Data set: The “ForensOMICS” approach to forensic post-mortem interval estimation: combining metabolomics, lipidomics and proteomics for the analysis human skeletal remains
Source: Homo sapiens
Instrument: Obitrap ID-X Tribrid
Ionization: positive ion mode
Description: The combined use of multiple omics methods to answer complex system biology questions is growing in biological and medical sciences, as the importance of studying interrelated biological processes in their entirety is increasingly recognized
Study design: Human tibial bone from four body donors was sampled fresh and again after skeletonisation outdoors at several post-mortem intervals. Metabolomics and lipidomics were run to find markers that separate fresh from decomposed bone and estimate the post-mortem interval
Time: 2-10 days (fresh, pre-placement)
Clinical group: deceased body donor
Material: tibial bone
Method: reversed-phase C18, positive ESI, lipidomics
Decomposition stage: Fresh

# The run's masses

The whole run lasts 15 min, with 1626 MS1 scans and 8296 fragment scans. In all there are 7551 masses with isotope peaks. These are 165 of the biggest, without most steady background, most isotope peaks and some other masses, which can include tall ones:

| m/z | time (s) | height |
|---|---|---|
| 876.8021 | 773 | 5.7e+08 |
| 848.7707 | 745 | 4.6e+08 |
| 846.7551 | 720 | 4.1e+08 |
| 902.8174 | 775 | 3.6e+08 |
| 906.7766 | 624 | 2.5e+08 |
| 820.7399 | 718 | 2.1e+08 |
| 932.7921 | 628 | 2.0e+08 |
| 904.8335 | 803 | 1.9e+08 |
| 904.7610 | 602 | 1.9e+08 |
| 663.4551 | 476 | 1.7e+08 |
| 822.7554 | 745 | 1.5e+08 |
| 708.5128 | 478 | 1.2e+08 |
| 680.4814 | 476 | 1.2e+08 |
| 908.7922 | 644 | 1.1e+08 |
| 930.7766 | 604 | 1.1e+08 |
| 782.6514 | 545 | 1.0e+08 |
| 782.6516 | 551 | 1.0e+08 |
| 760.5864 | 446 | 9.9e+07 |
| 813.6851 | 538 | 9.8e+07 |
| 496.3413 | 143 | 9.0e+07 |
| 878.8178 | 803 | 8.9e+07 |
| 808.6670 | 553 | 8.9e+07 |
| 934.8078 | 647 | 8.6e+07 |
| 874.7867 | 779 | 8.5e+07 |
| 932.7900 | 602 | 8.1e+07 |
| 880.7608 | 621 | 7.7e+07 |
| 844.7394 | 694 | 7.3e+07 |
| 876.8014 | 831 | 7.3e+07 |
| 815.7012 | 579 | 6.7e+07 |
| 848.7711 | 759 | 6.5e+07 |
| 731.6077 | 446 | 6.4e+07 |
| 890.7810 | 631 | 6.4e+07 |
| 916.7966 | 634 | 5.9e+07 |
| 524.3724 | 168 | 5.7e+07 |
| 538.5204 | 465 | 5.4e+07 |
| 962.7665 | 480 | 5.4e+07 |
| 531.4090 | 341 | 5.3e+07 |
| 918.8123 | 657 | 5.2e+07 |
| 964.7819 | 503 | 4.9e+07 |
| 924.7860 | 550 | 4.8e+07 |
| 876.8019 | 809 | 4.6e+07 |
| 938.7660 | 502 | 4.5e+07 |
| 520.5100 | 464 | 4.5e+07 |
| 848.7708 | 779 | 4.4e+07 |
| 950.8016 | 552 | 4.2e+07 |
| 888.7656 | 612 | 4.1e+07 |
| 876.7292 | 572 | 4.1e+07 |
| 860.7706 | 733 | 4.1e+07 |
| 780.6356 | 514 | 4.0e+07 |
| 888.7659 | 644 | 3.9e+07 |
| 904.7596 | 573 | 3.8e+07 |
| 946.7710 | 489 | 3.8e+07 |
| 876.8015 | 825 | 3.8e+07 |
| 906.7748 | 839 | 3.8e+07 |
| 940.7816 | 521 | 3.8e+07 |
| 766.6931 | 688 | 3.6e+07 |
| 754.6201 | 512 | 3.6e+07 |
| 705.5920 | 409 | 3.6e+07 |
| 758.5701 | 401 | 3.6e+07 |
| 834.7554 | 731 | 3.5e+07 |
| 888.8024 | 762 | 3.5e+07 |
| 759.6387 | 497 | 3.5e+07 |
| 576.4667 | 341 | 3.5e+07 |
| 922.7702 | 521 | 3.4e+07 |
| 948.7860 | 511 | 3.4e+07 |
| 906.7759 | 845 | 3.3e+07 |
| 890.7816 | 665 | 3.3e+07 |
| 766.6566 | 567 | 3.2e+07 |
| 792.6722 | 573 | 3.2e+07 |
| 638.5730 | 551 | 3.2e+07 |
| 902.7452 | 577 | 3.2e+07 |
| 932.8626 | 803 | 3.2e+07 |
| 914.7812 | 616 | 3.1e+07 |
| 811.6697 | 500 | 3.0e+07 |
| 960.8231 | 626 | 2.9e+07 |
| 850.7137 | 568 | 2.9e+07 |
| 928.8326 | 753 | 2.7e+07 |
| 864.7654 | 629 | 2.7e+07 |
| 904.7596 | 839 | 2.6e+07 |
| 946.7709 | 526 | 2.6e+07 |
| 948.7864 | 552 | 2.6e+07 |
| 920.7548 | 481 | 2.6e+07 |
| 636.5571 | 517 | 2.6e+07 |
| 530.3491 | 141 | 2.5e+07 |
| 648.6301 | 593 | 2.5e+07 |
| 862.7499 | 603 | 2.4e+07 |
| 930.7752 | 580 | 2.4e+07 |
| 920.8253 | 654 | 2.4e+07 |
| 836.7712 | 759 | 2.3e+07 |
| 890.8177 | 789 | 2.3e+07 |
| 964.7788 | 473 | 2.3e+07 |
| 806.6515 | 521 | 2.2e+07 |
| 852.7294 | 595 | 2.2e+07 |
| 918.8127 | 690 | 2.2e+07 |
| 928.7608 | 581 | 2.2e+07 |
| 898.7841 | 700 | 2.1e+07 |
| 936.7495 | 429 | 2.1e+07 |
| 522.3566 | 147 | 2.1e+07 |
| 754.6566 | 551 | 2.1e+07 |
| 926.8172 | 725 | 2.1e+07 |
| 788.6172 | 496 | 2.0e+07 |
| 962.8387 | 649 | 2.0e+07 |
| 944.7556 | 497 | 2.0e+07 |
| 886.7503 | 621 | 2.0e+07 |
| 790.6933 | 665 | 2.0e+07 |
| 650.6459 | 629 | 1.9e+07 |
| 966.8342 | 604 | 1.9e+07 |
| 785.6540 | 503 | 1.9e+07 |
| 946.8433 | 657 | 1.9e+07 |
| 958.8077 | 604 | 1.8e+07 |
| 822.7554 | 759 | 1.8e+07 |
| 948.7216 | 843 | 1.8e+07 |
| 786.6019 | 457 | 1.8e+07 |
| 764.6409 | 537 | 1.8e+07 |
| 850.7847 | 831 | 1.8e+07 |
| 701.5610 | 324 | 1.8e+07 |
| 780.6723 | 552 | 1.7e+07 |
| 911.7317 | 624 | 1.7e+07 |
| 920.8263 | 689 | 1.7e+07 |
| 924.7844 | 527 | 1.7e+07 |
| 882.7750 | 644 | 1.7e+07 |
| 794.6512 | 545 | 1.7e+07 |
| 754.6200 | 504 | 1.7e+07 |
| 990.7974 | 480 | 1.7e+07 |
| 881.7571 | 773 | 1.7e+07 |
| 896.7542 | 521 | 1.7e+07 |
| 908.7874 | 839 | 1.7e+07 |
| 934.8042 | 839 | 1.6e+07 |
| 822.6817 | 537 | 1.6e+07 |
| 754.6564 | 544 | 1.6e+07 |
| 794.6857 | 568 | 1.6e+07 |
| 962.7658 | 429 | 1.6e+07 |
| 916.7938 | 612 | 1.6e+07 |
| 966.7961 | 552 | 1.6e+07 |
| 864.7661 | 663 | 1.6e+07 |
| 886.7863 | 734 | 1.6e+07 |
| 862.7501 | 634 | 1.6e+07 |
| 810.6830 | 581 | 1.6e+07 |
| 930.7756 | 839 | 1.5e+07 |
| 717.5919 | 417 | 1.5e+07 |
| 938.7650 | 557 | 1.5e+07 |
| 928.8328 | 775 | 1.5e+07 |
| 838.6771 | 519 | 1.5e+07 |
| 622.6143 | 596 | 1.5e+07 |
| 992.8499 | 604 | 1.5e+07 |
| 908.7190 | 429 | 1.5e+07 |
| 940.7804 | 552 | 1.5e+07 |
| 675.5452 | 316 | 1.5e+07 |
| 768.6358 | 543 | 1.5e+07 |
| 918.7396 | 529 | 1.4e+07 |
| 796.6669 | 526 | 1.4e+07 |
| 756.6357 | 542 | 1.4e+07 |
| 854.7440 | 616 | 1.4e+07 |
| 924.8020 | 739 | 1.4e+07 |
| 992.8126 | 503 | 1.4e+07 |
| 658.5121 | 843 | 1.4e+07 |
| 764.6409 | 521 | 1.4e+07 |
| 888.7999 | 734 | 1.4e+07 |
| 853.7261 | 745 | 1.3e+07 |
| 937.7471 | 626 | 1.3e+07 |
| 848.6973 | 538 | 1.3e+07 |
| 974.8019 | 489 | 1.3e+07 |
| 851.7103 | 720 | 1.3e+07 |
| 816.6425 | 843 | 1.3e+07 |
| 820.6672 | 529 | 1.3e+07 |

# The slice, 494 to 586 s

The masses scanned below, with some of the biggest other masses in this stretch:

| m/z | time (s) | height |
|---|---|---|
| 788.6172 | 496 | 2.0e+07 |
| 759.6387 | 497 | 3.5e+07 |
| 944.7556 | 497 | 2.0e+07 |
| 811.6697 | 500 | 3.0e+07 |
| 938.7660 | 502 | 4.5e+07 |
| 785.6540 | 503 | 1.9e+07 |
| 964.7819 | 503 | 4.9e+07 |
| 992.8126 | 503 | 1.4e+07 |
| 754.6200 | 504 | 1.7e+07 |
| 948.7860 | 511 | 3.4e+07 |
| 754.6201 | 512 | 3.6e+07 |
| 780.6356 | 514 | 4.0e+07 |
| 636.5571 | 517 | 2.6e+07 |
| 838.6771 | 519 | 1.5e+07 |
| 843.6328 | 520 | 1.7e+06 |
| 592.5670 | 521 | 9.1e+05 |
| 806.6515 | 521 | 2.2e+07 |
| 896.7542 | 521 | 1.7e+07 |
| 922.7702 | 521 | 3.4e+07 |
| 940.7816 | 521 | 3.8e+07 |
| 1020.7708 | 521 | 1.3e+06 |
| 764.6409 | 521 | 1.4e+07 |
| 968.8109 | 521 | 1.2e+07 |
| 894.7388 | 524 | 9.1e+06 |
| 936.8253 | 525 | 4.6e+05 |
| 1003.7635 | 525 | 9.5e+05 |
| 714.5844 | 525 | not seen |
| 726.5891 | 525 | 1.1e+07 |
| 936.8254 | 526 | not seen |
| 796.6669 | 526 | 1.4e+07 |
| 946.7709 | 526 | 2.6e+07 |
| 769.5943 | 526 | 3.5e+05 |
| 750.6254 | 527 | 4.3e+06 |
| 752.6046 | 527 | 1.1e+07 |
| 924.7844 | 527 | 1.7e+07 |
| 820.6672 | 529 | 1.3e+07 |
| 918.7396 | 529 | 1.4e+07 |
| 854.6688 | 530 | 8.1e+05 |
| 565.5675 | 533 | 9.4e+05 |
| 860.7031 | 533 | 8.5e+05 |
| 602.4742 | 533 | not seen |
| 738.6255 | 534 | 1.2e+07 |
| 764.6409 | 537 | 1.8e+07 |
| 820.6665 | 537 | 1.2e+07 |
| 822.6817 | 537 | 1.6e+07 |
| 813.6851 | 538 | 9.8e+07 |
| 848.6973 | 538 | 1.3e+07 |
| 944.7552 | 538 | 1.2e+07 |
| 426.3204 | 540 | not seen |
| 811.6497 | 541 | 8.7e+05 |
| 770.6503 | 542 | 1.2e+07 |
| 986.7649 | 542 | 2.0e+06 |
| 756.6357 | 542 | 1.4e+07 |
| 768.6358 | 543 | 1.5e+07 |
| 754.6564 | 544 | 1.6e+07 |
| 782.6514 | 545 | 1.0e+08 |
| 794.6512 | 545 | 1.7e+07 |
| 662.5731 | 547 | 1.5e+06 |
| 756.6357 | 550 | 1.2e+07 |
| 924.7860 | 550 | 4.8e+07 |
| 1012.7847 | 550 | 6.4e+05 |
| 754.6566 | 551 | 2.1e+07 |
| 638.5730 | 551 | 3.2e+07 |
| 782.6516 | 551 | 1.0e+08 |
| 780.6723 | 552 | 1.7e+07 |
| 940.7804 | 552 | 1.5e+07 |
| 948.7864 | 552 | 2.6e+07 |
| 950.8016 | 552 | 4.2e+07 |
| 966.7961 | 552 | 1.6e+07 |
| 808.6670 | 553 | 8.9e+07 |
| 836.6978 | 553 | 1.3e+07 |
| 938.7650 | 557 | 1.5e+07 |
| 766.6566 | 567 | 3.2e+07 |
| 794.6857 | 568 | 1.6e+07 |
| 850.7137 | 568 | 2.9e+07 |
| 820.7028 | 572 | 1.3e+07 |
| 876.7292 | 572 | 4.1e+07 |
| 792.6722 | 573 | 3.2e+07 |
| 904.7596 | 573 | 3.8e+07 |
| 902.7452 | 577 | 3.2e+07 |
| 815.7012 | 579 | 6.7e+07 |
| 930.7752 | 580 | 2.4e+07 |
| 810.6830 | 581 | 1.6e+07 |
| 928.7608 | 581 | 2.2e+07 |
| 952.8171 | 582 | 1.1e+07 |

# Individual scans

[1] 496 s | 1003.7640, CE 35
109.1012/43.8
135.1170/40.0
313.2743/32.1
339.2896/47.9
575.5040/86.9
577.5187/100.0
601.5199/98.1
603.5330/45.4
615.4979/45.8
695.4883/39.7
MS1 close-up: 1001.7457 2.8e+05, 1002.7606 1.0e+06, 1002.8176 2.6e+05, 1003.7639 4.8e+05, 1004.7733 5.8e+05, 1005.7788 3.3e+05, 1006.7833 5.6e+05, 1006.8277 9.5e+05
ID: By mass alone: 109.1012 C8H13+.

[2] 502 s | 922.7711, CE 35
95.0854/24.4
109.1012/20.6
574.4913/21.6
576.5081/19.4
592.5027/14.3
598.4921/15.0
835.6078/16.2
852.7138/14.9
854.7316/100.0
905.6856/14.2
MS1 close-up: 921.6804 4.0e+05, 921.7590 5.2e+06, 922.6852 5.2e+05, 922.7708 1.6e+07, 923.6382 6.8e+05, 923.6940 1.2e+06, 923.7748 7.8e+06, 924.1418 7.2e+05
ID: By mass alone: 109.1012 C8H13+, 95.0854 C7H11+.

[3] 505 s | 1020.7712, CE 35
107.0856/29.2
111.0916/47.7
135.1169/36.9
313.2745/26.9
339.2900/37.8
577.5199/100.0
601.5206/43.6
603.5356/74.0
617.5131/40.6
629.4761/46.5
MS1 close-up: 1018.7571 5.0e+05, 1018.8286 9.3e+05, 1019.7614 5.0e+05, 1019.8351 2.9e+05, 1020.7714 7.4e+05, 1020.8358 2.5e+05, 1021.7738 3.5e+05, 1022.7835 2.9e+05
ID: By mass alone: 111.0916 C6H11N2+, 107.0856 C8H11+.

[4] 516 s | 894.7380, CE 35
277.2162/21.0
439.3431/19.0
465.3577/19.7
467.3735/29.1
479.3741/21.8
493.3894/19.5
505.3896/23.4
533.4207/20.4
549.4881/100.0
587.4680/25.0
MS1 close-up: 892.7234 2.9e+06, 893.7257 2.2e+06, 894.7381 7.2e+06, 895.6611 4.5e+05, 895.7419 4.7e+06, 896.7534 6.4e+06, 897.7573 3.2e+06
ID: No annotation.

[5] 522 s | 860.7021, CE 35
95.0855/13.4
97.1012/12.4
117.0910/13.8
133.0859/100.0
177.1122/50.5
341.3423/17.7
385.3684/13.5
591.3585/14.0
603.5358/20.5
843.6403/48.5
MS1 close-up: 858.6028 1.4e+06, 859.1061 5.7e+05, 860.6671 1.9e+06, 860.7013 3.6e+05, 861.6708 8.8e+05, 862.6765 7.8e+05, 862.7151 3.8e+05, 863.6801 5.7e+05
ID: By mass alone: 117.0910 C6H13O2+, 97.1012 C7H13+, 95.0855 C7H11+. The spectrum may be mixed.

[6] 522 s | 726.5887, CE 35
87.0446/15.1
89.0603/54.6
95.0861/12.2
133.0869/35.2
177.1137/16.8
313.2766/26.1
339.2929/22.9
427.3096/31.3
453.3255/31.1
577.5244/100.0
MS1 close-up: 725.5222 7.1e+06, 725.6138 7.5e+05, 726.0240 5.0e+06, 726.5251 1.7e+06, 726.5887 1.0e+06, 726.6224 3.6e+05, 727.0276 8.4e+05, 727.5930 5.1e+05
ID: Composition C42H80NO8+; not identified further. Estimated probability 0.91. Likely class: Glycerolipids. This scan alone may not settle the call. The spectrum may be mixed.
Peaks:
339.2929: C24H37N+•
313.2766: C22H35N+•
95.0861: C7H11+
87.0446: C4H7O2+

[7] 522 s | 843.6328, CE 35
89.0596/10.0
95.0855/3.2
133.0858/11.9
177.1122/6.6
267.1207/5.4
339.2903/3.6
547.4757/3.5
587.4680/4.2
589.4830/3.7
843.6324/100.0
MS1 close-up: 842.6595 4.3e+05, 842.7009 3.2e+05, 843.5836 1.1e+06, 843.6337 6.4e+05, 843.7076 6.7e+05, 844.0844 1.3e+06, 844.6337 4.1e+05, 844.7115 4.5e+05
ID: Best ion formula, uncertain: C49H88NaO9+. The spectrum may be mixed.
Peaks:
843.6324: C49H88NaO9+ precursor
589.4830: C37H65O5+
587.4680: C37H63O5+
339.2903: C21H39O3+
267.1207: C12H20NaO5+
95.0855: C7H11+

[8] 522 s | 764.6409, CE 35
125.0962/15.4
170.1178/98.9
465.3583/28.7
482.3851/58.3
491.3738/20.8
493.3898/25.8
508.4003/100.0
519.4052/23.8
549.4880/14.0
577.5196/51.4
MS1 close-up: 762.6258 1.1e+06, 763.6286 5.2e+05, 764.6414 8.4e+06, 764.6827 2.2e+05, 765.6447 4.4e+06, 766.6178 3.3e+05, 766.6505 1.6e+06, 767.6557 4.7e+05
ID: Ion C46H86NO7+, likely [M+H]+ of C46H85NO7; structure open. Estimated probability 0.82. Likely class: Glycerolipids.
Structure candidates for C46H85NO7 [M+H]+, most likely first:
CCCCCCCCC=CCCCCCCCC(=O)OC(COC(=O)CCCCCCCCCCCCCCC)COC(=O)CCCCCCCC(N)=O (in silico) (0.08)
CCCCCCCCC=CCCCCCCCC(=O)OCC(COC(=O)CCCCCCCCCCCCCCC)OC(=O)CCCCCCCC(N)=O (in silico) (0.05)
CCCCCCCCC=CCCCCCCCC(=O)OCC(COC(=O)CCCCCCCC(N)=O)OC(=O)CCCCCCCCCCCCCCC (in silico) (0.03)
none of these (0.84)
Peaks:
577.5196: C37H69O4+
549.4880: C35H65O4+
519.4052: C32H55O5+
508.4003: C30H54NO5+
493.3898: C30H53O5+
491.3738: C30H51O5+
482.3851: C28H52NO5+
465.3583: C28H49O5+
170.1178: C9H16NO2+
125.0962: C8H13O+

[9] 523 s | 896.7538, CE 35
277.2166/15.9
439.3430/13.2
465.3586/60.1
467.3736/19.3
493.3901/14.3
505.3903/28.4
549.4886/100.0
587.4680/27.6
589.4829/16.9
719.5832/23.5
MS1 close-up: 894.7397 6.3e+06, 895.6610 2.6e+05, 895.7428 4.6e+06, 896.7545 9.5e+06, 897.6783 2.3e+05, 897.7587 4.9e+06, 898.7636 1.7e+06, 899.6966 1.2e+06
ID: Unassigned.

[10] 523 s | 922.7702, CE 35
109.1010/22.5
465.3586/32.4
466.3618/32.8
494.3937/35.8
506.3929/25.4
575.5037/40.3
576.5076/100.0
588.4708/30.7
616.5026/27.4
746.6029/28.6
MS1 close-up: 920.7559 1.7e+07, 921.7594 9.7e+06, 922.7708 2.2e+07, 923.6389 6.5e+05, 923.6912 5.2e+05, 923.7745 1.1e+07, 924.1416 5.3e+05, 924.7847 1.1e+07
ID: Best ion formula, uncertain: C55H104NO9+. This scan alone may not settle the call.

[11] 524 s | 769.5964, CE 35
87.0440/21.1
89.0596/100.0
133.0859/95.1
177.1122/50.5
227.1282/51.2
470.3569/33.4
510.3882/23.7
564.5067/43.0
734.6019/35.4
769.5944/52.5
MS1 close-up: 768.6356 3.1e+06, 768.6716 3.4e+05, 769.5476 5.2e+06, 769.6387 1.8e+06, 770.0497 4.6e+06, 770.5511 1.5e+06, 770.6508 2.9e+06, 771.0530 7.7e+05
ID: Best ion formula, uncertain: C46H82NaO7+. This ion alone may not settle the call. Estimated probability 0.81.
Peaks:
769.5944: C46H82NaO7+ precursor
227.1282: C12H19O4+
87.0440: C4H7O2+

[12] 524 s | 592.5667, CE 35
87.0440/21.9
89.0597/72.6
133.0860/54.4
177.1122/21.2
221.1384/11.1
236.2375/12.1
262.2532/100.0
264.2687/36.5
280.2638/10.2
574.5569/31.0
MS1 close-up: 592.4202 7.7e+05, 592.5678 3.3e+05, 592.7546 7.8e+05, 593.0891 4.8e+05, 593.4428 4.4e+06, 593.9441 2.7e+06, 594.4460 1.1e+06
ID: Tentatively the lipid Cer 38:2;O2 (C38H73NO3, [M+H]+). Estimated probability 0.68. The spectrum may be mixed.
Peaks:
574.5569: C38H72NO2+ loss of H2O
280.2638: C18H34NO+
264.2687: C18H34N+
262.2532: C18H32N+
236.2375: C16H30N+
87.0440: C4H7O2+

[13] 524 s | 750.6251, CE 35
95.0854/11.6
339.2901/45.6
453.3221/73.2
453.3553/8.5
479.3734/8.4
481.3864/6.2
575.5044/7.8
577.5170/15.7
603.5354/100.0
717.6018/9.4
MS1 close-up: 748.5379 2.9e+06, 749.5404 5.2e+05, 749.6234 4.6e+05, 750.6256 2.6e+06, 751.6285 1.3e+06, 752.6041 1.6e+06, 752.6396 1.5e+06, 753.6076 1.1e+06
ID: Composition C45H84NO7+; not identified further. Estimated probability 0.92. Likely class: Glycerolipids.
Peaks:
603.5354: C39H71O4+
577.5170: C37H69O4+
575.5044: C37H67O4+
479.3734: C29H51O5+
453.3553: C27H49O5+
453.3221: C26H45O6+
339.2901: C21H39O3+
95.0854: C7H11+

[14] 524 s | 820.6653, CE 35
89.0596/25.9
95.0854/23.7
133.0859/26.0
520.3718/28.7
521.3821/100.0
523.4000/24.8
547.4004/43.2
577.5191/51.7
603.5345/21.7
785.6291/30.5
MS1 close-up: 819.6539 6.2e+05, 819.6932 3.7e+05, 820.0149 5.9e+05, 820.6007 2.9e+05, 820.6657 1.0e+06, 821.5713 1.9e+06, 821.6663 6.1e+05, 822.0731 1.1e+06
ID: Best ion formula, uncertain: C49H90NO8+.
Peaks:
785.6291: C49H85O7+ loss of H2O + NH3
603.5345: C39H71O4+
577.5191: C37H69O4+
547.4004: C33H55O6+
523.4000: C31H55O6+
521.3821: C31H53O6+
95.0854: C7H11+

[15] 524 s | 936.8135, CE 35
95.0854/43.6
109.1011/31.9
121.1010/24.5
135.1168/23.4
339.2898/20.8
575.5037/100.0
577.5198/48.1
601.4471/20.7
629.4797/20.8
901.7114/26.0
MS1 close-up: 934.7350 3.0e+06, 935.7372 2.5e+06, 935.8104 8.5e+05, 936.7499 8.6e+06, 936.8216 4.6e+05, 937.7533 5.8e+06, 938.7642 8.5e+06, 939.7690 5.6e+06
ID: By mass alone: 109.1011 C8H13+, 95.0854 C7H11+. The spectrum may be mixed.

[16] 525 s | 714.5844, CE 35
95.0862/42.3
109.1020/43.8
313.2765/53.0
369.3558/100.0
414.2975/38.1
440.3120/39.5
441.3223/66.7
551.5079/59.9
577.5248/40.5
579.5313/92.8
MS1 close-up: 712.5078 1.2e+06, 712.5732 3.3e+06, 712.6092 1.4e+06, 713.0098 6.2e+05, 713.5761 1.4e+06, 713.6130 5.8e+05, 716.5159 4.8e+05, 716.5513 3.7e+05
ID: By mass alone: 95.0862 C7H11+.

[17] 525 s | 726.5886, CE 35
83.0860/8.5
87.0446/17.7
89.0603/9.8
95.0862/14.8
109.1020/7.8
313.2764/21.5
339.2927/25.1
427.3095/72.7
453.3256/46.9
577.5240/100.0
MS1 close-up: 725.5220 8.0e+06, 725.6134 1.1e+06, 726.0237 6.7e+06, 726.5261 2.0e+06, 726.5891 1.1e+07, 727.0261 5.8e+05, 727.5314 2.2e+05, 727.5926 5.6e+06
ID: Composition C42H80NO8+; not identified further. Estimated probability 0.93. Likely class: Glycerolipids.
Peaks:
577.5240: C40H67NO+•
339.2927: C24H37N+•
313.2764: C22H35N+•
109.1020: C8H13+
95.0862: C7H11+
87.0446: C4H7O2+
83.0860: C6H11+

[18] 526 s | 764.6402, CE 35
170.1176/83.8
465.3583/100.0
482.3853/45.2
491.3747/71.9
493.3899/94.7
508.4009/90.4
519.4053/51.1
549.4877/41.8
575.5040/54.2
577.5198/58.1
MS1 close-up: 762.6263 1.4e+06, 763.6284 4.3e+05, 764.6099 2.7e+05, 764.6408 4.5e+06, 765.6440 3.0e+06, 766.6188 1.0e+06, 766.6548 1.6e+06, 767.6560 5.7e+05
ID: Best ion formula, uncertain: C46H86NO7+. Estimated probability 0.72.
Peaks:
577.5198: C37H69O4+
575.5040: C37H67O4+
549.4877: C35H65O4+
519.4053: C32H55O5+
508.4009: C30H54NO5+
493.3899: C30H53O5+
491.3747: C30H51O5+
482.3853: C28H52NO5+
465.3583: C28H49O5+
170.1176: C9H16NO2+

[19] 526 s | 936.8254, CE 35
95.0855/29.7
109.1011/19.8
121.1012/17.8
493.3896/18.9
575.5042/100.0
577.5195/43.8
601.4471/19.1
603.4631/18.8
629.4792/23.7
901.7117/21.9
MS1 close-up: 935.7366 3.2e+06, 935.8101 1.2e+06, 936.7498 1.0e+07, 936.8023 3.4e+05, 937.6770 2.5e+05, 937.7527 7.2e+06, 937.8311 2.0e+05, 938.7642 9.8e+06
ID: Ion C57H110NO8+, likely [M+NH4]+ of C57H106O8; structure open. Estimated probability 0.76.
Peaks:
577.5195: C37H69O4+
575.5042: C37H67O4+
493.3896: C30H53O5+
109.1011: C8H13+
95.0855: C7H11+

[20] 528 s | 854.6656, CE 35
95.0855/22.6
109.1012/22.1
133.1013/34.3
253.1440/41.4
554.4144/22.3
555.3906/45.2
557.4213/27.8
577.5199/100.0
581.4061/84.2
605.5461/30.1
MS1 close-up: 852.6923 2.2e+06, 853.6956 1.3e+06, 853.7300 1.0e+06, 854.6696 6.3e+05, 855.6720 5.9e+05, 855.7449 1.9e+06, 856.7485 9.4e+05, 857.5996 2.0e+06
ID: By mass alone: 109.1012 C8H13+, 95.0855 C7H11+.

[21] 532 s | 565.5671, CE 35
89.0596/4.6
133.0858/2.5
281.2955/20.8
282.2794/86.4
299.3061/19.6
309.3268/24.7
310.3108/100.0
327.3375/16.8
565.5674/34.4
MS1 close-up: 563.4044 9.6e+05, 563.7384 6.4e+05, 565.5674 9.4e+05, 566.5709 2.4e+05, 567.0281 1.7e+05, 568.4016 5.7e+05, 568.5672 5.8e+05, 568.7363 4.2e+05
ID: Composition C36H73N2O2+; not identified further. Estimated probability 1.00. Likely class: Fatty Acyls.
Peaks:
565.5674: C36H73N2O2+ precursor
327.3375: C20H43N2O+
310.3108: C20H40NO+
309.3268: C20H41N2+
299.3061: C18H39N2O+
282.2794: C18H36NO+
281.2955: C18H37N2+

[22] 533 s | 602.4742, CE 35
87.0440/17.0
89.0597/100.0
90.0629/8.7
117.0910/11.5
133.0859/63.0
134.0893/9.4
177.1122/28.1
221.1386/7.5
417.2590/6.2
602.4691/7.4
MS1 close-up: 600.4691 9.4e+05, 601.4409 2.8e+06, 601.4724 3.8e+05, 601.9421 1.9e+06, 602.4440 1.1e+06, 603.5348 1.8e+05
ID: By mass alone: 117.0910 C6H13O2+, 89.0597 C4H9O2+, 87.0440 C4H7O2+. Possible markers: 89.0597 (polyethylene glycol unit). Formula candidates: C32H64N3O7+, score 0.14.

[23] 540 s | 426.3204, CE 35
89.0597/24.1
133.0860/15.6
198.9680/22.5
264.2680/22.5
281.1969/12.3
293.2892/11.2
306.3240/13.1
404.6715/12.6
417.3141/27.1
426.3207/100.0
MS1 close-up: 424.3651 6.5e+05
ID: Best ion formula, uncertain: C24H44NO5+. This scan alone may not settle the call.

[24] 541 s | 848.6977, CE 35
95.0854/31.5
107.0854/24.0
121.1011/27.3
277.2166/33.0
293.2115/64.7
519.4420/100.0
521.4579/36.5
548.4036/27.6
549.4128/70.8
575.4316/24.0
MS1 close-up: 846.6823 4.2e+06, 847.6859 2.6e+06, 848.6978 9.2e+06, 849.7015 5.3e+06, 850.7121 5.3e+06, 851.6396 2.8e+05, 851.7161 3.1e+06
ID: Level 4: C51H90O8 | [M+NH4]+.
Peaks:
575.4316: C35H59O6+
549.4128: C33H57O6+
521.4579: C33H61O4+
519.4420: C33H59O4+
293.2115: C18H29O3+
277.2166: C18H29O2+
107.0854: C8H11+
95.0854: C7H11+

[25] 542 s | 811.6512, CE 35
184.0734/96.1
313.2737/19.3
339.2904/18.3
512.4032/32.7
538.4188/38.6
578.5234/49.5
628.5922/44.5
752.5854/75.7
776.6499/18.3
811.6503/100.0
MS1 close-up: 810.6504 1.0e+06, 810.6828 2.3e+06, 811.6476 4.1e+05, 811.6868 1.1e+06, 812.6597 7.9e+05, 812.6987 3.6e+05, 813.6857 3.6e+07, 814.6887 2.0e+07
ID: Unassigned. The spectrum may be mixed.

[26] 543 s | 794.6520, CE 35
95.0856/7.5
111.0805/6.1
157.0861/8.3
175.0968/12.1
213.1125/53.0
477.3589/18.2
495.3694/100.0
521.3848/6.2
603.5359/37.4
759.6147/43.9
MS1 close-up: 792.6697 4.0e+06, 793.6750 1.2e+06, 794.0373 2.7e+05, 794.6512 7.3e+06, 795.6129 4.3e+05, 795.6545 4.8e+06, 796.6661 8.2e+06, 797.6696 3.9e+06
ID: Ion C47H88NO8+, likely [M+NH4]+ of C47H84O8; structure open. Estimated probability 0.99. Likely class: Glycerolipids.
Peaks:
759.6147: C47H83O7+ loss of H2O + NH3
603.5359: C39H71O4+
521.3848: C31H53O6+
495.3694: C29H51O6+
477.3589: C29H49O5+
213.1125: C11H17O4+
175.0968: C8H15O4+
157.0861: C8H13O3+
111.0805: C7H11O+
95.0856: C7H11+

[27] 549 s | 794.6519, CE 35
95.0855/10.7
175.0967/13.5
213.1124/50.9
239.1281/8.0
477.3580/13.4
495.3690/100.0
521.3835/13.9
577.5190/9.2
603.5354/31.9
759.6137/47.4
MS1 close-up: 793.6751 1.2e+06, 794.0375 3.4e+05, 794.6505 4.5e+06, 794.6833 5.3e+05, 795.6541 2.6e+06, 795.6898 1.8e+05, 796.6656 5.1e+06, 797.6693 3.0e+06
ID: Ion C47H88NO8+, likely [M+NH4]+ of C47H84O8; structure open. Estimated probability 0.99. Likely class: Glycerolipids.
Peaks:
759.6137: C47H83O7+ loss of H2O + NH3
603.5354: C39H71O4+
577.5190: C37H69O4+
521.3835: C31H53O6+
495.3690: C29H51O6+
477.3580: C29H49O5+
239.1281: C13H19O4+
213.1124: C11H17O4+
175.0967: C8H15O4+
95.0855: C7H11+

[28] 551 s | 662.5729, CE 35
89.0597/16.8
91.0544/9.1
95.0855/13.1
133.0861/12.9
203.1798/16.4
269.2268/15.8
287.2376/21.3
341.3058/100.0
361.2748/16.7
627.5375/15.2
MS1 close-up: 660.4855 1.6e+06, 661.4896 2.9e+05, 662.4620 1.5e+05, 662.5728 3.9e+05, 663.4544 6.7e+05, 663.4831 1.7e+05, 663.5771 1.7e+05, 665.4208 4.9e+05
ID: The fragments point to diacylglycerol: DG 18:0_20:4, C41H72O5, [M+NH4]+. Double-bond positions are not determined.
Peaks:
627.5375: C41H71O4+ loss of H2O + NH3
361.2748: C23H37O3+
341.3058: C21H41O3+
287.2376: C20H31O+
269.2268: C20H29+
203.1798: C15H23+
95.0855: C7H11+
91.0544: C7H7+

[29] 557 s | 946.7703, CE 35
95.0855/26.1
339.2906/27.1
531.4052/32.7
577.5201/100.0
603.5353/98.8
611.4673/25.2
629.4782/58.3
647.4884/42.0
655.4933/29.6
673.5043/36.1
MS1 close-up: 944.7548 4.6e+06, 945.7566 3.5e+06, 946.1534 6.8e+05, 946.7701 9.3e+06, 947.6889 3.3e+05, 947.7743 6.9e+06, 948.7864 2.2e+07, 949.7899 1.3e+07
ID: Best ion formula, uncertain: C55H105NNaO9+. This ion alone may not settle the call. Estimated probability 0.75.
Peaks:
673.5043: C39H70NaO7+
647.4884: C37H68NaO7+
603.5353: C39H71O4+
577.5201: C37H69O4+
339.2906: C21H39O3+
95.0855: C7H11+

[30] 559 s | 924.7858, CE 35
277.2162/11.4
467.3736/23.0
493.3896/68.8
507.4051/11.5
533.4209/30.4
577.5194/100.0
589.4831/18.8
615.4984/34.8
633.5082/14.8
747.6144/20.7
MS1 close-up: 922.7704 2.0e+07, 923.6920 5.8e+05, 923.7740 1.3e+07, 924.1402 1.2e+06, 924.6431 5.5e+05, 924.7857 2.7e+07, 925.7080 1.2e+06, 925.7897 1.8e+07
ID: Best ion formula, uncertain: C55H106NO9+.
Peaks:
577.5194: C37H69O4+
507.4051: C31H55O5+
493.3896: C30H53O5+
467.3736: C28H51O5+
277.2162: C18H29O2+

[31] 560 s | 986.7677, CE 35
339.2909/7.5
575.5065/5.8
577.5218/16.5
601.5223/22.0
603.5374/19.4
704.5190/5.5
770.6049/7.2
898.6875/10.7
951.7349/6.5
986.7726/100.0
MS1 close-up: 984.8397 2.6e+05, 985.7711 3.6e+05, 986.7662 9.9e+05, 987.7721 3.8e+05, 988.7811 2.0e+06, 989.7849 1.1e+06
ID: Not annotated.

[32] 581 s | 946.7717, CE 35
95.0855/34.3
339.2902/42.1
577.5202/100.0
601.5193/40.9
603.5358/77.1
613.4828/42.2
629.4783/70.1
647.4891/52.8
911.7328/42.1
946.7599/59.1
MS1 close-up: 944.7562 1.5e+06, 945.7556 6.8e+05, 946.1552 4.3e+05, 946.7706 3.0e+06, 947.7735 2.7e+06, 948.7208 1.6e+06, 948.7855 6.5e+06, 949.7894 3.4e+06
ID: Best ion formula, uncertain: C57H104NO9+.
Peaks:
946.7599: C57H104NO9+ precursor
911.7328: C57H99O8+ loss of H2O + NH3
647.4891: C39H67O7+
629.4783: C39H65O6+
613.4828: C39H65O5+
603.5358: C39H71O4+
601.5193: C39H69O4+
577.5202: C37H69O4+
339.2902: C21H39O3+
95.0855: C7H11+

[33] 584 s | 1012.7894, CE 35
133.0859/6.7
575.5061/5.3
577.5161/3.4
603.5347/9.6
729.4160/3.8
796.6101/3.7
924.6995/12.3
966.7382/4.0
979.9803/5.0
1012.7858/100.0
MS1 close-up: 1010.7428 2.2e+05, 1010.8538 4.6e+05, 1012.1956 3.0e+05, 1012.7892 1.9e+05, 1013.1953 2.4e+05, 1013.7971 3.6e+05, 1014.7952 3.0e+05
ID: No annotation. The spectrum may be mixed.

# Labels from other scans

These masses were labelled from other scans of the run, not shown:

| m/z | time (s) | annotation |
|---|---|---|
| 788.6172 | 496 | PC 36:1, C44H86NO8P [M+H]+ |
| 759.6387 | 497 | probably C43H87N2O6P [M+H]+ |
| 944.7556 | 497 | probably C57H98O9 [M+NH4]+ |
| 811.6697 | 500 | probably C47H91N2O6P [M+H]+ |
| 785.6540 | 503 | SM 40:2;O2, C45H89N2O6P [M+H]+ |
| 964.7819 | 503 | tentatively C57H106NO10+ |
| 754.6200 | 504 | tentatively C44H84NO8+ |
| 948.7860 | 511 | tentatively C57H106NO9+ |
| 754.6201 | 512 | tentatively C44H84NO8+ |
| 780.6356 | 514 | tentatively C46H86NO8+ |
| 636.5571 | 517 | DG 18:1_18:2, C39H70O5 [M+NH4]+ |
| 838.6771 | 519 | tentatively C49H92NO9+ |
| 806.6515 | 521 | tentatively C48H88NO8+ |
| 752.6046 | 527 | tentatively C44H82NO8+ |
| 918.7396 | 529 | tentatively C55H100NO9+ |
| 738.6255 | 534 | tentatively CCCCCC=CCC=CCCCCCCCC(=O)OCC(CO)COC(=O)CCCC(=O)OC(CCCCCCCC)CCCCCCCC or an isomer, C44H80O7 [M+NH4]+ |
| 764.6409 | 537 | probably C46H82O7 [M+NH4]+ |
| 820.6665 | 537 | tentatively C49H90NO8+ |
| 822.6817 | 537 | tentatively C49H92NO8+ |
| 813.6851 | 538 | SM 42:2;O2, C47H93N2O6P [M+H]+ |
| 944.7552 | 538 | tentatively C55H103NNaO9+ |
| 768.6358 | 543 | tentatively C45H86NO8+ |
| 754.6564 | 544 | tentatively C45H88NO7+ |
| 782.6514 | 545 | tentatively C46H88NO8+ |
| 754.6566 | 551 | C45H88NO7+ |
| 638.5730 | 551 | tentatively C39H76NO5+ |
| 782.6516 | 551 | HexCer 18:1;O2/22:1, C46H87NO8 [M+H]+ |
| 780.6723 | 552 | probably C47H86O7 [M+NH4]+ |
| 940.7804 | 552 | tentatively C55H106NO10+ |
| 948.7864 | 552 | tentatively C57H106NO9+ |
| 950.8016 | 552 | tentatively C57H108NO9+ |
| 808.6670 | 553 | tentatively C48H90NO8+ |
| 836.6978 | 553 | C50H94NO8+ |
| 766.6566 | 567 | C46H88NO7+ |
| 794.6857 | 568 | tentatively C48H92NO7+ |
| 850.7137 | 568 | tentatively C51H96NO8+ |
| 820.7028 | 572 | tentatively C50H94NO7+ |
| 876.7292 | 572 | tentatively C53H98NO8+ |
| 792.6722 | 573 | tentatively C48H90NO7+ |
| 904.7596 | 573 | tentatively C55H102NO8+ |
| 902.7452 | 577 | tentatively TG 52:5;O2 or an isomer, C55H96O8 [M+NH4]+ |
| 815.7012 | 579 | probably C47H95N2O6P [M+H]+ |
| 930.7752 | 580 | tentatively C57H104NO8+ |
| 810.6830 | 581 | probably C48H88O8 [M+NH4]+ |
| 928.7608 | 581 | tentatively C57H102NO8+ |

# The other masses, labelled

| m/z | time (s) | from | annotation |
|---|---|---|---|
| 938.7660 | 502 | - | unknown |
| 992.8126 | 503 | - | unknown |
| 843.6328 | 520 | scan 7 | tentatively C49H88NaO9+ (the spectrum may be mixed) |
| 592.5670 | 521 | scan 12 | tentatively Cer 38:2;O2, C38H73NO3 [M+H]+ (the spectrum may be mixed) |
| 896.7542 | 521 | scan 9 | unknown |
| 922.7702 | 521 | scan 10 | tentatively C55H104NO9+ |
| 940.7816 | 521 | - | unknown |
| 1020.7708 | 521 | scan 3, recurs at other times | unknown (perhaps background, or a peak's tail) |
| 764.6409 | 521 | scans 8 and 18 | probably C46H85NO7 [M+H]+ |
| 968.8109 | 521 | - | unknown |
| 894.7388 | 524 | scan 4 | unknown |
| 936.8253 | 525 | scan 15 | unknown |
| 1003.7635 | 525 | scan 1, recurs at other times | unknown (perhaps background, or a peak's tail) |
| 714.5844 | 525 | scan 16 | unknown |
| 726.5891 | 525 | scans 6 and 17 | probably C42H80NO8+ (the spectrum may be mixed) |
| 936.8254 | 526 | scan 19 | probably C57H106O8 [M+NH4]+ (not in the survey scan, so doubtful) |
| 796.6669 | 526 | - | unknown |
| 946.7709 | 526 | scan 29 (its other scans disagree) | tentatively C55H105NNaO9+ |
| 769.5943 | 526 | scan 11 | tentatively C46H82NaO7+ |
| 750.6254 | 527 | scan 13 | C45H84NO7+ |
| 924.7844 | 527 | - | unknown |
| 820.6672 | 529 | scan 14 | tentatively C49H90NO8+ |
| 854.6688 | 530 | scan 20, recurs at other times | unknown (perhaps background, or a peak's tail) |
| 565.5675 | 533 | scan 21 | C36H73N2O2+ |
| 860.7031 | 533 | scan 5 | unknown |
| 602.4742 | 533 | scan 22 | unknown |
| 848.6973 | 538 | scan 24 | probably C51H90O8 [M+NH4]+ |
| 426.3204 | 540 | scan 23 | tentatively C24H44NO5+ (not in the survey scan, so doubtful) |
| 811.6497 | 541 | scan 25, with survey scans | probably an isotope peak of 809.6544 |
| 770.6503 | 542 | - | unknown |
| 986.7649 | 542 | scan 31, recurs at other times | unknown (perhaps background, or a peak's tail) |
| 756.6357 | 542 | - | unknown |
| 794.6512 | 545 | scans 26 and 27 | probably C47H84O8 [M+NH4]+ |
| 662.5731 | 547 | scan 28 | DG 18:0_20:4, C41H72O5 [M+NH4]+ |
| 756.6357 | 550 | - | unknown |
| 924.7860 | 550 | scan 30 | tentatively C55H106NO9+ |
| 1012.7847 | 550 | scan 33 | unknown |
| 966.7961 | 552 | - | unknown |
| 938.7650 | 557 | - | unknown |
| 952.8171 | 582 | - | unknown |